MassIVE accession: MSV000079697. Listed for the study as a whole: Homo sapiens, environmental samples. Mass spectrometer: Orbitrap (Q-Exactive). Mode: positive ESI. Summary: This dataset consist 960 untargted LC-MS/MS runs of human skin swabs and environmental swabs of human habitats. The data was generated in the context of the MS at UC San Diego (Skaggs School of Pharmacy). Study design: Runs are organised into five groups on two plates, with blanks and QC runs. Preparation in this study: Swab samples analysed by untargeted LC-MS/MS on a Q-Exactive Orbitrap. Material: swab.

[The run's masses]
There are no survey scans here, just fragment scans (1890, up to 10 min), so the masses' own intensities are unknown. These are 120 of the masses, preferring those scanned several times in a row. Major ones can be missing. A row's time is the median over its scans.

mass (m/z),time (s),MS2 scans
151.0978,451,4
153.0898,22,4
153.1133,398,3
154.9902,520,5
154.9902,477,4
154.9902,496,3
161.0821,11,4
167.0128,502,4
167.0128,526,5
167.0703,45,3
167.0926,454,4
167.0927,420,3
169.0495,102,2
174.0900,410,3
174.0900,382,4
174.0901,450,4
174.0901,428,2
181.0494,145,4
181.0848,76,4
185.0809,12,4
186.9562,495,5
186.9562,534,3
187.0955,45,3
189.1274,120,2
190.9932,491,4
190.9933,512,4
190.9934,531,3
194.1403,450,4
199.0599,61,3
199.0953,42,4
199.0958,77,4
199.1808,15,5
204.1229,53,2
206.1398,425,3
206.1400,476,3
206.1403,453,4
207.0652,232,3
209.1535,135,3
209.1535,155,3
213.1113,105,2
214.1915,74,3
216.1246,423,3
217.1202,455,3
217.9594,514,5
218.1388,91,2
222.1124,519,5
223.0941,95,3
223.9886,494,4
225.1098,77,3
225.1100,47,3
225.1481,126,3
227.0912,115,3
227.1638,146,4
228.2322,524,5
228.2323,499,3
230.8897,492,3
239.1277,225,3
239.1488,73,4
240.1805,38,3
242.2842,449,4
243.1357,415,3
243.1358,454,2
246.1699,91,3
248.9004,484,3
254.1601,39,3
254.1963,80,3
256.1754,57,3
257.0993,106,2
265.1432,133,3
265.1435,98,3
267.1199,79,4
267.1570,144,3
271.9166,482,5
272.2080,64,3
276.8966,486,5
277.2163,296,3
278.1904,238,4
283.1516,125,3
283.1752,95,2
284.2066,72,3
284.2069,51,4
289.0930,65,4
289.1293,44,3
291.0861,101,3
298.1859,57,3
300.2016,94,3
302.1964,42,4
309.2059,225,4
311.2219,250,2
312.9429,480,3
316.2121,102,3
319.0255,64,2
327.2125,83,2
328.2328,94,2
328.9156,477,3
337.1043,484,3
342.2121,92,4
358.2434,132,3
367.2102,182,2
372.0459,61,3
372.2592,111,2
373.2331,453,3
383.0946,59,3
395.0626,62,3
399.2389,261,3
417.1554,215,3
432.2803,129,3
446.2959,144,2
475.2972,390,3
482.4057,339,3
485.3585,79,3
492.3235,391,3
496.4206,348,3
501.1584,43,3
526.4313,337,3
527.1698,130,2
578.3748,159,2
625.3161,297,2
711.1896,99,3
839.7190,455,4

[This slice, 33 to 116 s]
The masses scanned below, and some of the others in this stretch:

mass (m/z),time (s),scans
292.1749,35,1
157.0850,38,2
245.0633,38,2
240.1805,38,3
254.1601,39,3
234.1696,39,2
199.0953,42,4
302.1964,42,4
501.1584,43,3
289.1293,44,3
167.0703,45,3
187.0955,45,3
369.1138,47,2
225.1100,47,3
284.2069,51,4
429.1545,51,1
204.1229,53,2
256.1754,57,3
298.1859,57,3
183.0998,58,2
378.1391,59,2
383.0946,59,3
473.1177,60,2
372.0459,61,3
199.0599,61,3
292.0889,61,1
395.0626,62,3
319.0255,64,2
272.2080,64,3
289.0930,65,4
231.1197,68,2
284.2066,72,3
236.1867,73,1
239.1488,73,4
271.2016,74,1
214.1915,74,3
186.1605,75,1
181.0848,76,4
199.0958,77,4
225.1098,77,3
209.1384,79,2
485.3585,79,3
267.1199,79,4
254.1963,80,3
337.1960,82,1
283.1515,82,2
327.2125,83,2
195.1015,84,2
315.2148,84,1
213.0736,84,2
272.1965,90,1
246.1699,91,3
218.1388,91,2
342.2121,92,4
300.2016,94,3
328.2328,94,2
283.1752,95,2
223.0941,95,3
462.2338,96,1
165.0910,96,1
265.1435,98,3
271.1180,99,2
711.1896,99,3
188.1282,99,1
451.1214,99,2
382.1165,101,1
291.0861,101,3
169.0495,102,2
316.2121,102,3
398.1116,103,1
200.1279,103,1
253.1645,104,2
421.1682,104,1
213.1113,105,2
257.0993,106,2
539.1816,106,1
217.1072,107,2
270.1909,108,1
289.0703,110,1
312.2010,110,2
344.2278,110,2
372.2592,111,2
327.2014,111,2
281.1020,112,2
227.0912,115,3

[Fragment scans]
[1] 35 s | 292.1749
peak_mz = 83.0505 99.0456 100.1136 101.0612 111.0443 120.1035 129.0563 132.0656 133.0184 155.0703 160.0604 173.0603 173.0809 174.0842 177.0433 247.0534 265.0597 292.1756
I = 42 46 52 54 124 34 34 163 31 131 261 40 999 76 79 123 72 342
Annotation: Fragments with one fitting formula: 132.0656 C5H10NO3+. Formula candidates: C13H26NO6+ 0.49.

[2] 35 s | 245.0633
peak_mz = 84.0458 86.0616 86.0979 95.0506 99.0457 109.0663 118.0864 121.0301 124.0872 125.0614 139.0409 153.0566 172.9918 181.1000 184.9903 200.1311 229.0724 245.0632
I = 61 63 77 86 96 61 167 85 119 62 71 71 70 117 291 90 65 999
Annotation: Not annotated.

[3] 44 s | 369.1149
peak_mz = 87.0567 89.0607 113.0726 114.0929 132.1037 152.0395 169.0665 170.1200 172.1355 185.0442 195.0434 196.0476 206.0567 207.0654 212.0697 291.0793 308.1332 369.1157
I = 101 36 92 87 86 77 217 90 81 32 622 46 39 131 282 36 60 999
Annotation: Best ion formula, uncertain: C15H22NaO9+. A better scan would help confirm this.

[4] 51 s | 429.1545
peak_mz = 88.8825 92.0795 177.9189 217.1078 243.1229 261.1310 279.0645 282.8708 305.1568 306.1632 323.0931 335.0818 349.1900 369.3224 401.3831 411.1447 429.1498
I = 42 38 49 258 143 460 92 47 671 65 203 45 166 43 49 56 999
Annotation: Mass differences fit HPO3 to 349.1900.

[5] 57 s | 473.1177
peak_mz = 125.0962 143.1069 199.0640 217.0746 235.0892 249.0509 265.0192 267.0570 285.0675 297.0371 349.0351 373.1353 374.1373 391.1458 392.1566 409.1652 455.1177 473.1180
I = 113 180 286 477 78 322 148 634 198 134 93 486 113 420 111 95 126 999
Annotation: Fragments with one fitting formula: 143.1069 C8H15O2+. Formula candidates: C14H27N4O10P2+ 0.09.

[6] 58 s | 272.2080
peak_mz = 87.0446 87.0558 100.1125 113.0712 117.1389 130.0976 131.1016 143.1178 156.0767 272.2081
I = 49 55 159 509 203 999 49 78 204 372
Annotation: Best ion formula, uncertain: C12H26N5O2+.
Peak assignments: 87.0446 C4H7O2+; 87.0558 C3H7N2O+; 100.1125 C6H14N+; 113.0712 C5H9N2O+; 117.1389 C6H17N2+; 130.0976 C5H12N3O+; 143.1178 C7H15N2O+; 156.0767 C6H10N3O2+; 272.2081 C12H26N5O2+ precursor

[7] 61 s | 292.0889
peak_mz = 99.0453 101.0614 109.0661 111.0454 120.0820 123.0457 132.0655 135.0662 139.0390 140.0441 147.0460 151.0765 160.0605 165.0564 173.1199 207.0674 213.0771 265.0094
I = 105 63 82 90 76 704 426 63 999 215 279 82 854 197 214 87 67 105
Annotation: Best ion formula, uncertain: C15H15O6+. What was isolated is the M+1 isotope of that ion.

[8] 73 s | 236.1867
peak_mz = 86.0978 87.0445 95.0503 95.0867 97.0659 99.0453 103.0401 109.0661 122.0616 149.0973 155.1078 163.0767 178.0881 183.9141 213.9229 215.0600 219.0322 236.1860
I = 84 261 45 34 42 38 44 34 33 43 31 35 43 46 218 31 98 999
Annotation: No annotation.

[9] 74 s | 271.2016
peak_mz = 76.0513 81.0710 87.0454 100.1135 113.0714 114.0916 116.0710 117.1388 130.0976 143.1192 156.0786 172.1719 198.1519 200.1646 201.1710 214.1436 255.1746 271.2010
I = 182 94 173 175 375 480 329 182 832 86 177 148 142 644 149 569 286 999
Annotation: Best ion formula, uncertain: C14H27N2O3+. This spectrum alone may not be enough to confirm it.
Peak assignments: 81.0710 C6H9+; 113.0714 C5H9N2O+; 114.0916 C6H12NO+; 116.0710 C5H10NO2+; 117.1388 C6H17N2+; 143.1192 C7H15N2O+; 200.1646 C11H22NO2+ (loss of C3H5NO); 214.1436 C11H20NO3+ (loss of C3H7N); 271.2010 C14H27N2O3+ precursor
Candidates for C14H26N2O3 [M+H]+, with the chance of each: NCCCCCCCCC(=O)N1CCCC1C(=O)O (in silico) (0.11); other (0.89)

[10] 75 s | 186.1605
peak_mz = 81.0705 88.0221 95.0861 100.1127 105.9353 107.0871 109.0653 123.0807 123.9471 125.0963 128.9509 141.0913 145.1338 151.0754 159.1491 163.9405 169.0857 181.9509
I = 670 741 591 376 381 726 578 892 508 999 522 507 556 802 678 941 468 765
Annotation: Mass differences fit HCN to 159.1491. Fragments with one fitting formula: 145.1338 C7H17N2O+, 125.0963 C8H13O+, 100.1127 C6H14N+, 95.0861 C7H11+, 81.0705 C6H9+.

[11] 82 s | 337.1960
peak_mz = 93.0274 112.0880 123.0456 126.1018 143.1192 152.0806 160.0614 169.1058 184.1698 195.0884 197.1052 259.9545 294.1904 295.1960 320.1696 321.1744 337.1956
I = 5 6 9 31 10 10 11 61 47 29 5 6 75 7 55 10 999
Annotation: Mass differences fit NH3 to 320.1696, HNCO to 294.1904.

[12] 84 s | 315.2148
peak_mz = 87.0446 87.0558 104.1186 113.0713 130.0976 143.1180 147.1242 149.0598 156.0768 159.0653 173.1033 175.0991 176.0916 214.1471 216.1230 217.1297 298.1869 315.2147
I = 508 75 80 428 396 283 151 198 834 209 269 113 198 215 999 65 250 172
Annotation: Fragments with one fitting formula: 173.1033 C6H13N4O2+, 156.0768 C6H10N3O2+, 147.1242 C5H15N4O+, 130.0976 C5H12N3O+, 113.0713 C5H9N2O+, 104.1186 C4H14N3+, 87.0558 C3H7N2O+, 87.0446 C4H7O2+. Formula candidates: C13H27N6O3+ 0.40.

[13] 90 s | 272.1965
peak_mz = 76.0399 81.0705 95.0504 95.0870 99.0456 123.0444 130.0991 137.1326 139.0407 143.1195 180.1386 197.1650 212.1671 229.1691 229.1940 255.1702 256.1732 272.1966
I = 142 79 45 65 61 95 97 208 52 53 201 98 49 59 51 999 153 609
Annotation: Ion formula C13H26N3O3+; adduct and structure open. A better scan would help confirm this.
Peak assignments: 76.0399 C2H6NO2+; 81.0705 C6H9+; 123.0444 C7H7O2+; 137.1326 C10H17+; 180.1386 C11H18NO+ (loss of C2H8N2O2); 197.1650 C11H21N2O+ (loss of C2H5NO2); 255.1702 C13H23N2O3+ (loss of NH3); 272.1966 C13H26N3O3+ precursor

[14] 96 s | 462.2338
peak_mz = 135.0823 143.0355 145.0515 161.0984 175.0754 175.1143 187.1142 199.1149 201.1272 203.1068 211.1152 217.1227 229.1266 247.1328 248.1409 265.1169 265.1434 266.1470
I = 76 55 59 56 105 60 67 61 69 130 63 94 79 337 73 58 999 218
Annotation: Likely formula C21H32O10 ([M+NH4]+, ion C21H36NO10+).
Peak assignments: 175.0754 C11H11O2+; 201.1272 C14H17O+; 203.1068 C13H15O2+; 217.1227 C14H17O2+; 247.1328 C15H19O3+; 265.1434 C15H21O4+
Candidates for C21H32O10 [M+NH4]+, with the chance of each: dihydrophaseic acid 4-O-glucoside, CC(C=CC1(O)C2(C)COC1(C)CC(OC1OC(CO)C(O)C(O)C1O)C2)=CC(=O)O (0.28); CC1C2(OC3OC(CO)C(O)C(O)C3O)CC34CC(=O)OC3(CC(O)C4C)C1(C)CO2 (0.05); other (0.67)

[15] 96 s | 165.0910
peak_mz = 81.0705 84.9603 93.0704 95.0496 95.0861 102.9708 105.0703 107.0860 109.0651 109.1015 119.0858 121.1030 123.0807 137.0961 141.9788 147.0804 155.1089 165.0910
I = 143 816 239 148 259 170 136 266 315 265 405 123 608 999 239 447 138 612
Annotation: Ion formula C10H13O2+; adduct and structure open.
Peak assignments: 81.0705 C6H9+ (loss of C4H4O2); 93.0704 C7H9+ (loss of C3H4O2); 95.0496 C6H7O+ (loss of C4H6O); 95.0861 C7H11+ (loss of C3H2O2); 105.0703 C8H9+ (loss of C2H4O2); 107.0860 C8H11+ (loss of C2H2O2); 109.0651 C7H9O+ (loss of C3H4O); 109.1015 C8H13+ (loss of C2O2); 119.0858 C9H11+ (loss of CH2O2); 123.0807 C8H11O+ (loss of C2H2O); 137.0961 C9H13O+ (loss of CO); 147.0804 C10H11O+ (loss of H2O); 165.0910 C10H13O2+ precursor

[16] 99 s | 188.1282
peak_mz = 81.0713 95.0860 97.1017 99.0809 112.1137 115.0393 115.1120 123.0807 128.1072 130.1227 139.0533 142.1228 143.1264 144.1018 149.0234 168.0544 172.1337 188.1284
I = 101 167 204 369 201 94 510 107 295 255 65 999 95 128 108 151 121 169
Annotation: Likely formula C9H17NO3 ([M+H]+, ion C9H18NO3+).
Peak assignments: 95.0860 C7H11+ (loss of C2H7NO3); 97.1017 C7H13+ (loss of C2H5NO3); 99.0809 C6H11O+ (loss of C3H7NO2); 115.0393 C5H7O3+ (loss of C4H11N); 115.1120 C7H15O+ (loss of C2H3NO2); 123.0807 C8H11O+; 128.1072 C7H14NO+ (loss of C2H4O2); 130.1227 C7H16NO+ (loss of C2H2O2); 142.1228 C8H16NO+ (loss of CH2O2); 144.1018 C7H14NO2+ (loss of C2H4O); 188.1284 C9H18NO3+ precursor

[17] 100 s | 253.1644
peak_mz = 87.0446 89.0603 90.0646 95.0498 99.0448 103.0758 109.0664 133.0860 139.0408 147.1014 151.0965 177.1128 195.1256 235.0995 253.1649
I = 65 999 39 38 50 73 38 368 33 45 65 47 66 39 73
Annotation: Level 3: related to the [M+H]+ ion of Tetraethyleneglycol monobutyl ether, CCCCOCCOCCOCCOCCO, with +O -CH2 (+1.9793 Da). Likely C11H24O6, observed as [M+H]+. Treat the relationship as a lead only.
Peak assignments: 87.0446 C4H7O2+; 89.0603 C4H9O2+; 103.0758 C5H11O2+; 147.1014 C7H15O3+; 151.0965 C6H15O4+; 177.1128 C8H17O4+ (loss of C3H8O2); 253.1649 C11H25O6+ precursor

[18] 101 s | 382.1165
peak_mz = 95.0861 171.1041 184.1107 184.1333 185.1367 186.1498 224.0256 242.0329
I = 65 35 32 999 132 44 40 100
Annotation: Fragments with one fitting formula: 95.0861 C7H11+. Formula candidates: C14H24NO9S+ 0.41.

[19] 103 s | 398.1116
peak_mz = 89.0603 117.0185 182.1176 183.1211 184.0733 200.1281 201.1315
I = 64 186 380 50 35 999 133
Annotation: Formula candidates: C14H24NO10S+ 0.89. If C14H24NO10S+: fragments: 200.1281 C10H18NO3+, 182.1176 C10H16NO2+, 117.0185 C4H5O4+, 89.0603 C4H9O2+.

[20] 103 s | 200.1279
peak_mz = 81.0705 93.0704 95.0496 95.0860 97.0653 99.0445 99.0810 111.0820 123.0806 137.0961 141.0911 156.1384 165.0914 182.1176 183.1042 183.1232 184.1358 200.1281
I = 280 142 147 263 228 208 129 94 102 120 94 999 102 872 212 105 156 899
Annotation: Ion formula C10H18NO3+; adduct and structure open.
Peak assignments: 81.0705 C6H9+; 93.0704 C7H9+; 95.0496 C6H7O+; 95.0860 C7H11+; 97.0653 C6H9O+; 99.0445 C5H7O2+; 99.0810 C6H11O+; 123.0806 C8H11O+ (loss of C2H7NO2); 137.0961 C9H13O+ (loss of CH5NO2); 141.0911 C8H13O2+ (loss of C2H5NO); 156.1384 C9H18NO+ (loss of CO2); 165.0914 C10H13O2+ (loss of H2O + NH3); 182.1176 C10H16NO2+ (loss of H2O); 200.1281 C10H18NO3+ precursor

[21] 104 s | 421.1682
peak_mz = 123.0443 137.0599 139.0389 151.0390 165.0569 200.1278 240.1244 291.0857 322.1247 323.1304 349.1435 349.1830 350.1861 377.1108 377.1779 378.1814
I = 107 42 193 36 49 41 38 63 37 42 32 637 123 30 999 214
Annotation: Likely formula C16H30O11 ([M+Na]+, ion C16H30NaO11+).
Peak assignments: 123.0443 C7H7O2+; 137.0599 C8H9O2+; 139.0389 C7H7O3+; 349.1830 C14H30NaO8+ (loss of C2O3); 377.1779 C15H30NaO9+ (loss of CO2)

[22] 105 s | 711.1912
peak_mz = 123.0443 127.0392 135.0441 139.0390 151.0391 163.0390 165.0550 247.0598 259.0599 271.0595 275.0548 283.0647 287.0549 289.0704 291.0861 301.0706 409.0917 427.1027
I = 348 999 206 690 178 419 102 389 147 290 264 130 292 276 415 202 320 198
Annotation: Likely formula C35H34O16 ([M+H]+, ion C35H35O16+).
Peak assignments: 123.0443 C7H7O2+; 127.0392 C6H7O3+; 135.0441 C8H7O2+; 139.0390 C7H7O3+; 151.0391 C8H7O3+; 163.0390 C9H7O3+; 165.0550 C9H9O3+; 247.0598 C13H11O5+; 259.0599 C14H11O5+; 271.0595 C15H11O5+; 275.0548 C14H11O6+; 287.0549 C15H11O6+; 289.0704 C15H13O6+; 291.0861 C15H15O6+; 301.0706 C16H13O6+; 409.0917 C22H17O8+; 427.1027 C22H19O9+
Candidates for C35H34O16 [M+H]+, with the chance of each: Oc1cc(O)c2c(c1)OC(c1ccc(O)c(O)c1)C(OC1OCC(O)C(O)C1O)C2c1c(O)cc(O)c2c1OC(c1ccc(O)c(O)c1)C(O)C2 (in silico) (0.16); Oc1cc(O)c2c(c1)OC(c1ccc(O)c(O)c1)C(O)C2c1c(OC2OCC(O)C(O)C2O)cc(O)c2c1OC(c1ccc(O)c(O)c1)C(O)C2 (0.06); other (0.78)

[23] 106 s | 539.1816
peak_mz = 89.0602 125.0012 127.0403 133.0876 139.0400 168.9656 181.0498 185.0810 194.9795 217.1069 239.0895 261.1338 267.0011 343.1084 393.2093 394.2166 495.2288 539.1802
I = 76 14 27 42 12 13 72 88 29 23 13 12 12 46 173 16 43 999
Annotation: Fragments with one fitting formula: 139.0400 C7H7O3+, 89.0602 C4H9O2+. Possible markers: 89.0602 (polyethylene glycol unit).

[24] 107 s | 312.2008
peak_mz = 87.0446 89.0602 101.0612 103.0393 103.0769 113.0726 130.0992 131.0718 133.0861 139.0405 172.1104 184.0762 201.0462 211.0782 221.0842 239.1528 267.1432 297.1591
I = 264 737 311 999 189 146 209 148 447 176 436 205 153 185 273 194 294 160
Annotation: Likely formula C13H26O7 ([M+NH4]+, ion C13H30NO7+).
Peak assignments: 87.0446 C4H7O2+; 89.0602 C4H9O2+; 103.0393 C4H7O3+; 239.1528 C13H21NO3+•; 267.1432 C11H23O7+ (loss of C2H7N)

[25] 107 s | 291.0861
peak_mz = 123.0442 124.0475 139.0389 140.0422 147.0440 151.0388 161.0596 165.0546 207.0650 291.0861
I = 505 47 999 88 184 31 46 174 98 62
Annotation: Level 2: epicatechin | C15H14O6 | [M+H]+ | Oc1cc(O)c2c(c1)OC(c1ccc(O)c(O)c1)C(O)C2 Ambiguous: 3`,4,4`,5,7-Pentahydroxyflavan (Oc1cc(O)c2c(c1)OC(c1ccc(O)c(O)c1)CC2O) fits too.
Peak assignments: 123.0442 C7H7O2+; 139.0389 C7H7O3+; 147.0440 C9H7O2+; 151.0388 C8H7O3+; 161.0596 C10H9O2+; 165.0546 C9H9O3+; 207.0650 C11H11O4+ (loss of C4H4O2); 291.0861 C15H15O6+ precursor

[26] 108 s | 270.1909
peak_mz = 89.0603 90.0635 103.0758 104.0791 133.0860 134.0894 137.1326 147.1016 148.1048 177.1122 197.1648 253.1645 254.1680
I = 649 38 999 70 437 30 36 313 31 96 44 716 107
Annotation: Elutes with scan 17, and the two masses fit one molecule, C11H24O6, as [M+H]+ there and [M+NH4]+ here. [M+NH4]+ of C11H24O6: 2,5,8,11,14-Pentaoxahexadecan-16-ol, COCCOCCOCCOCCOCCO.
Peak assignments: 89.0603 C4H9O2+; 103.0758 C5H11O2+; 147.1016 C7H15O3+; 177.1122 C8H17O4+; 253.1645 C11H25O6+ (loss of NH3)
Candidates for C11H24O6 [M+NH4]+, with the chance of each: 2,5,8,11,14-Pentaoxahexadecan-16-ol, COCCOCCOCCOCCOCCO (0.94); other (0.06)

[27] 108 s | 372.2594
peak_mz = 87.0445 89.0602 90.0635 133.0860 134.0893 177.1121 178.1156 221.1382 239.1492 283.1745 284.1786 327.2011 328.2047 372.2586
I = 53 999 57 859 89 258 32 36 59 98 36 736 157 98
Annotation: Likely formula C16H34O8 ([M+NH4]+, ion C16H38NO8+).
Peak assignments: 87.0445 C4H7O2+; 89.0602 C4H9O2+; 177.1121 C8H17O4+; 239.1492 C10H23O6+; 283.1745 C12H27O7+ (loss of C4H11NO); 327.2011 C14H31O8+ (loss of C2H7N); 372.2586 C16H38NO8+ precursor
Candidates for C16H34O8 [M+NH4]+, with the chance of each: CCOCCOCCOCCOCCOCCOCCOCCO (0.20); other (0.80)

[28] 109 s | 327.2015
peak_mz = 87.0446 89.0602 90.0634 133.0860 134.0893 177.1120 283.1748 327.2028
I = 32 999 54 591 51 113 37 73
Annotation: Ion formula C14H31O8+; adduct and structure open.
Peak assignments: 89.0602 C4H9O2+; 177.1120 C8H17O4+; 327.2028 C14H31O8+ precursor

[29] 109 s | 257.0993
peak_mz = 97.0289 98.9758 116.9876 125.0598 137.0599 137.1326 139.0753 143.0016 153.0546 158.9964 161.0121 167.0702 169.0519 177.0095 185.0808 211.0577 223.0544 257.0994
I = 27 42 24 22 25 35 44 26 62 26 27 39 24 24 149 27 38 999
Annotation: Likely formula C10H18O6 ([M+Na]+, ion C10H18NaO6+). This ion alone may not settle the call.
Peak assignments: 97.0289 C5H5O2+; 125.0598 C7H9O2+; 137.0599 C8H9O2+; 139.0753 C8H11O2+; 153.0546 C8H9O3+; 167.0702 C9H11O3+; 185.0808 C9H13O4+; 211.0577 C8H12NaO5+ (loss of C2H6O); 257.0994 C10H18NaO6+ precursor

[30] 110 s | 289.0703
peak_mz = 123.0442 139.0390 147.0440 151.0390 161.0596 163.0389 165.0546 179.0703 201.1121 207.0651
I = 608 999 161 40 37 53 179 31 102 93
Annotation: Likely formula C15H12O6 ([M+H]+, ion C15H13O6+).
Peak assignments: 123.0442 C7H7O2+; 139.0390 C7H7O3+; 147.0440 C9H7O2+; 163.0389 C9H7O3+; 165.0546 C9H9O3+; 207.0651 C11H11O4+ (loss of C4H2O2)
Candidates, with the chance of each: O=C1C=CC(C2Oc3cc(O)cc(O)c3CC2O)=CC1=O as [M+H]+ (0.18); Epigallocatechin, Oc1cc(O)c2c(c1)OC(c1cc(O)c(O)c(O)c1)C(O)C2 as [M+H-H2O]+ (0.05); Oc1ccc2c(c1)OC1c3c(O)cc(O)cc3OC2C1O as [M+H]+ (0.03); other (0.74)

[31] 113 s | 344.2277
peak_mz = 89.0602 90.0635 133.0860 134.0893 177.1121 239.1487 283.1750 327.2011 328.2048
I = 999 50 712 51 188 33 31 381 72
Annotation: [M+NH4]+ of C14H30O8: heptaethylene glycol, OCCOCCOCCOCCOCCOCCOCCO.
Peak assignments: 89.0602 C4H9O2+; 177.1121 C8H17O4+; 327.2011 C14H31O8+ (loss of NH3)
Candidates for C14H30O8 [M+NH4]+, with the chance of each: heptaethylene glycol, OCCOCCOCCOCCOCCOCCOCCO (0.96); other (0.04)

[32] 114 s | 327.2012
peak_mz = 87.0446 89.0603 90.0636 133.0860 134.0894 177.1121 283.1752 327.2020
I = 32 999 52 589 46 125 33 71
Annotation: Appears at about the same time as scan 31, and together they fit one molecule, C14H30O8, as [M+NH4]+ there and [M+H]+ here. So this ion is probably C14H31O8+.
Peak assignments: 89.0603 C4H9O2+; 177.1121 C8H17O4+; 327.2020 C14H31O8+ precursor

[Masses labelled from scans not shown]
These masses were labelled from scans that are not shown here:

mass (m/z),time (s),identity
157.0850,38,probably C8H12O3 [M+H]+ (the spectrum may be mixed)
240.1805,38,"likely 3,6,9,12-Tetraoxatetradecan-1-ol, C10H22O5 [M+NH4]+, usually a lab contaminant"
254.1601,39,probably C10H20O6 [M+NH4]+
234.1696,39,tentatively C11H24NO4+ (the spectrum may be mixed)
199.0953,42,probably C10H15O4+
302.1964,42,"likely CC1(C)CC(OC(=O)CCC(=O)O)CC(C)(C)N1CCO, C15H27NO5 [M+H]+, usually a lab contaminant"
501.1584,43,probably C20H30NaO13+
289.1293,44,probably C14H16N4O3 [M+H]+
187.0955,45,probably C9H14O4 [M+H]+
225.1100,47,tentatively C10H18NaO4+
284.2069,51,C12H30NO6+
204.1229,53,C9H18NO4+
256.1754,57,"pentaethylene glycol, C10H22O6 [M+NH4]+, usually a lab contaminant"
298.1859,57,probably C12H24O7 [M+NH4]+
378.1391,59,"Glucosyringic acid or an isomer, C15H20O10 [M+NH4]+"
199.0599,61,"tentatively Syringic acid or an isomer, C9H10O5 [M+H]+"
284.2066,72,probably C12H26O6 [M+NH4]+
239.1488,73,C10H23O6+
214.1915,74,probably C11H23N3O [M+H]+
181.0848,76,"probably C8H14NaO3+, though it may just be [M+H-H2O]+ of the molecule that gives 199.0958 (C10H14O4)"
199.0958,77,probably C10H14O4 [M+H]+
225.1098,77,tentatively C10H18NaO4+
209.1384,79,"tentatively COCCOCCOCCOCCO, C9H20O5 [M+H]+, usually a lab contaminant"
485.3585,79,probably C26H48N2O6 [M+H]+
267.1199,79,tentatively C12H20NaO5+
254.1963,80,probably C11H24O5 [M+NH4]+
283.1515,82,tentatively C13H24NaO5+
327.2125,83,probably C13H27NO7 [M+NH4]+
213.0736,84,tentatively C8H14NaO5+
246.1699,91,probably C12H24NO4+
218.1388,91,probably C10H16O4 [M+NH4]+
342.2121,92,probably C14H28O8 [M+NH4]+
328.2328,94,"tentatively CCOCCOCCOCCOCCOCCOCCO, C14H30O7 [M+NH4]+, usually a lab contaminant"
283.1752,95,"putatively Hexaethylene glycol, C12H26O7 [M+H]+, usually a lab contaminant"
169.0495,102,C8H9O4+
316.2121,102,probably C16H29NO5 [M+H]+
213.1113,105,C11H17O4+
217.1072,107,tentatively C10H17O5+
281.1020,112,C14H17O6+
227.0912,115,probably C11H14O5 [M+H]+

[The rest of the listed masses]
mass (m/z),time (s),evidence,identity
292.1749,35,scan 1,no label
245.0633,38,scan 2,no label
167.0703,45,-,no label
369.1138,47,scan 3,tentatively C15H22NaO9+
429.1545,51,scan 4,no label
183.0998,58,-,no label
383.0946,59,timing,probably [M+Na]+ of the molecule that gives 378.1391 (Glucosyringic acid or an isomer)
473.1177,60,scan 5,no label
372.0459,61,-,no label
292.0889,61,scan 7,perhaps an isotope peak of C15H15O6+
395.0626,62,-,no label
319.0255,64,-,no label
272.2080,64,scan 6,tentatively C12H26N5O2+
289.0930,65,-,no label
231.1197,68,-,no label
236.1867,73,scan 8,no label
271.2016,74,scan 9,tentatively C14H27N2O3+
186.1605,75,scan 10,no label
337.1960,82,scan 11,no label
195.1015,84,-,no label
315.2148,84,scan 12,no label
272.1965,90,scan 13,probably C13H26N3O3+
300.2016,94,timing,"probably [M+NH4]+ of the molecule that gives 283.1752 (putatively Hexaethylene glycol), usually a lab contaminant"
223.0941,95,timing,probably [M+Na]+ of the molecule that gives 218.1388 (C10H16O4)
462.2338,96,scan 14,probably C21H32O10 [M+NH4]+
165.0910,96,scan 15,C10H13O2+
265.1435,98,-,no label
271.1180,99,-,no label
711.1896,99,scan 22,probably C35H34O16 [M+H]+
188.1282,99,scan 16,probably C9H17NO3 [M+H]+
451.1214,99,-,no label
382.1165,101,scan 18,no label
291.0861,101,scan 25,"putatively epicatechin or an isomer, C15H14O6 [M+H]+"
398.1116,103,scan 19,no label
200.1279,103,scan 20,C10H18NO3+
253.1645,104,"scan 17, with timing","probably [M+H]+ of the molecule that gives 270.1909 (2,5,8,11,14-Pentaoxahexadecan-16-ol), usually a lab contaminant"
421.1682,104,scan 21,probably C16H30O11 [M+Na]+
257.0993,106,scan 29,probably C10H18O6 [M+Na]+
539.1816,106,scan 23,no label
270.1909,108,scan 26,"2,5,8,11,14-Pentaoxahexadecan-16-ol, C11H24O6 [M+NH4]+, usually a lab contaminant"
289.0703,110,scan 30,probably C15H12O6 [M+H]+
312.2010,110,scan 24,probably C13H26O7 [M+NH4]+
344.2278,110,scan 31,"heptaethylene glycol, C14H30O8 [M+NH4]+, usually a lab contaminant"
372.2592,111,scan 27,"probably C16H34O8 [M+NH4]+, in a PEG-type series, so probably a contaminant"
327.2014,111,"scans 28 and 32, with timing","probably [M+H]+ of the molecule that gives 344.2278 (heptaethylene glycol), usually a lab contaminant"

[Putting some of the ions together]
- At 59 s, 2 masses probably come from one molecule, Glucosyringic acid or an isomer (C15H20O10): 378.1391 [M+NH4]+ and 383.0946 [M+Na]+.
- At 91 s, 2 masses probably come from one molecule, C10H16O4: 218.1388 [M+NH4]+ and 223.0941 [M+Na]+.
- At 95 s, 2 masses probably come from one molecule, putatively Hexaethylene glycol (C12H26O7), usually a lab contaminant: 283.1752 [M+H]+ and 300.2016 [M+NH4]+.
- At 108 s, 2 masses probably come from one molecule, 2,5,8,11,14-Pentaoxahexadecan-16-ol (C11H24O6), usually a lab contaminant: 270.1909 [M+NH4]+ and 253.1645 [M+H]+.
- At 110 s, 2 masses probably come from one molecule, heptaethylene glycol (C14H30O8), usually a lab contaminant: 344.2278 [M+NH4]+ and 327.2014 [M+H]+.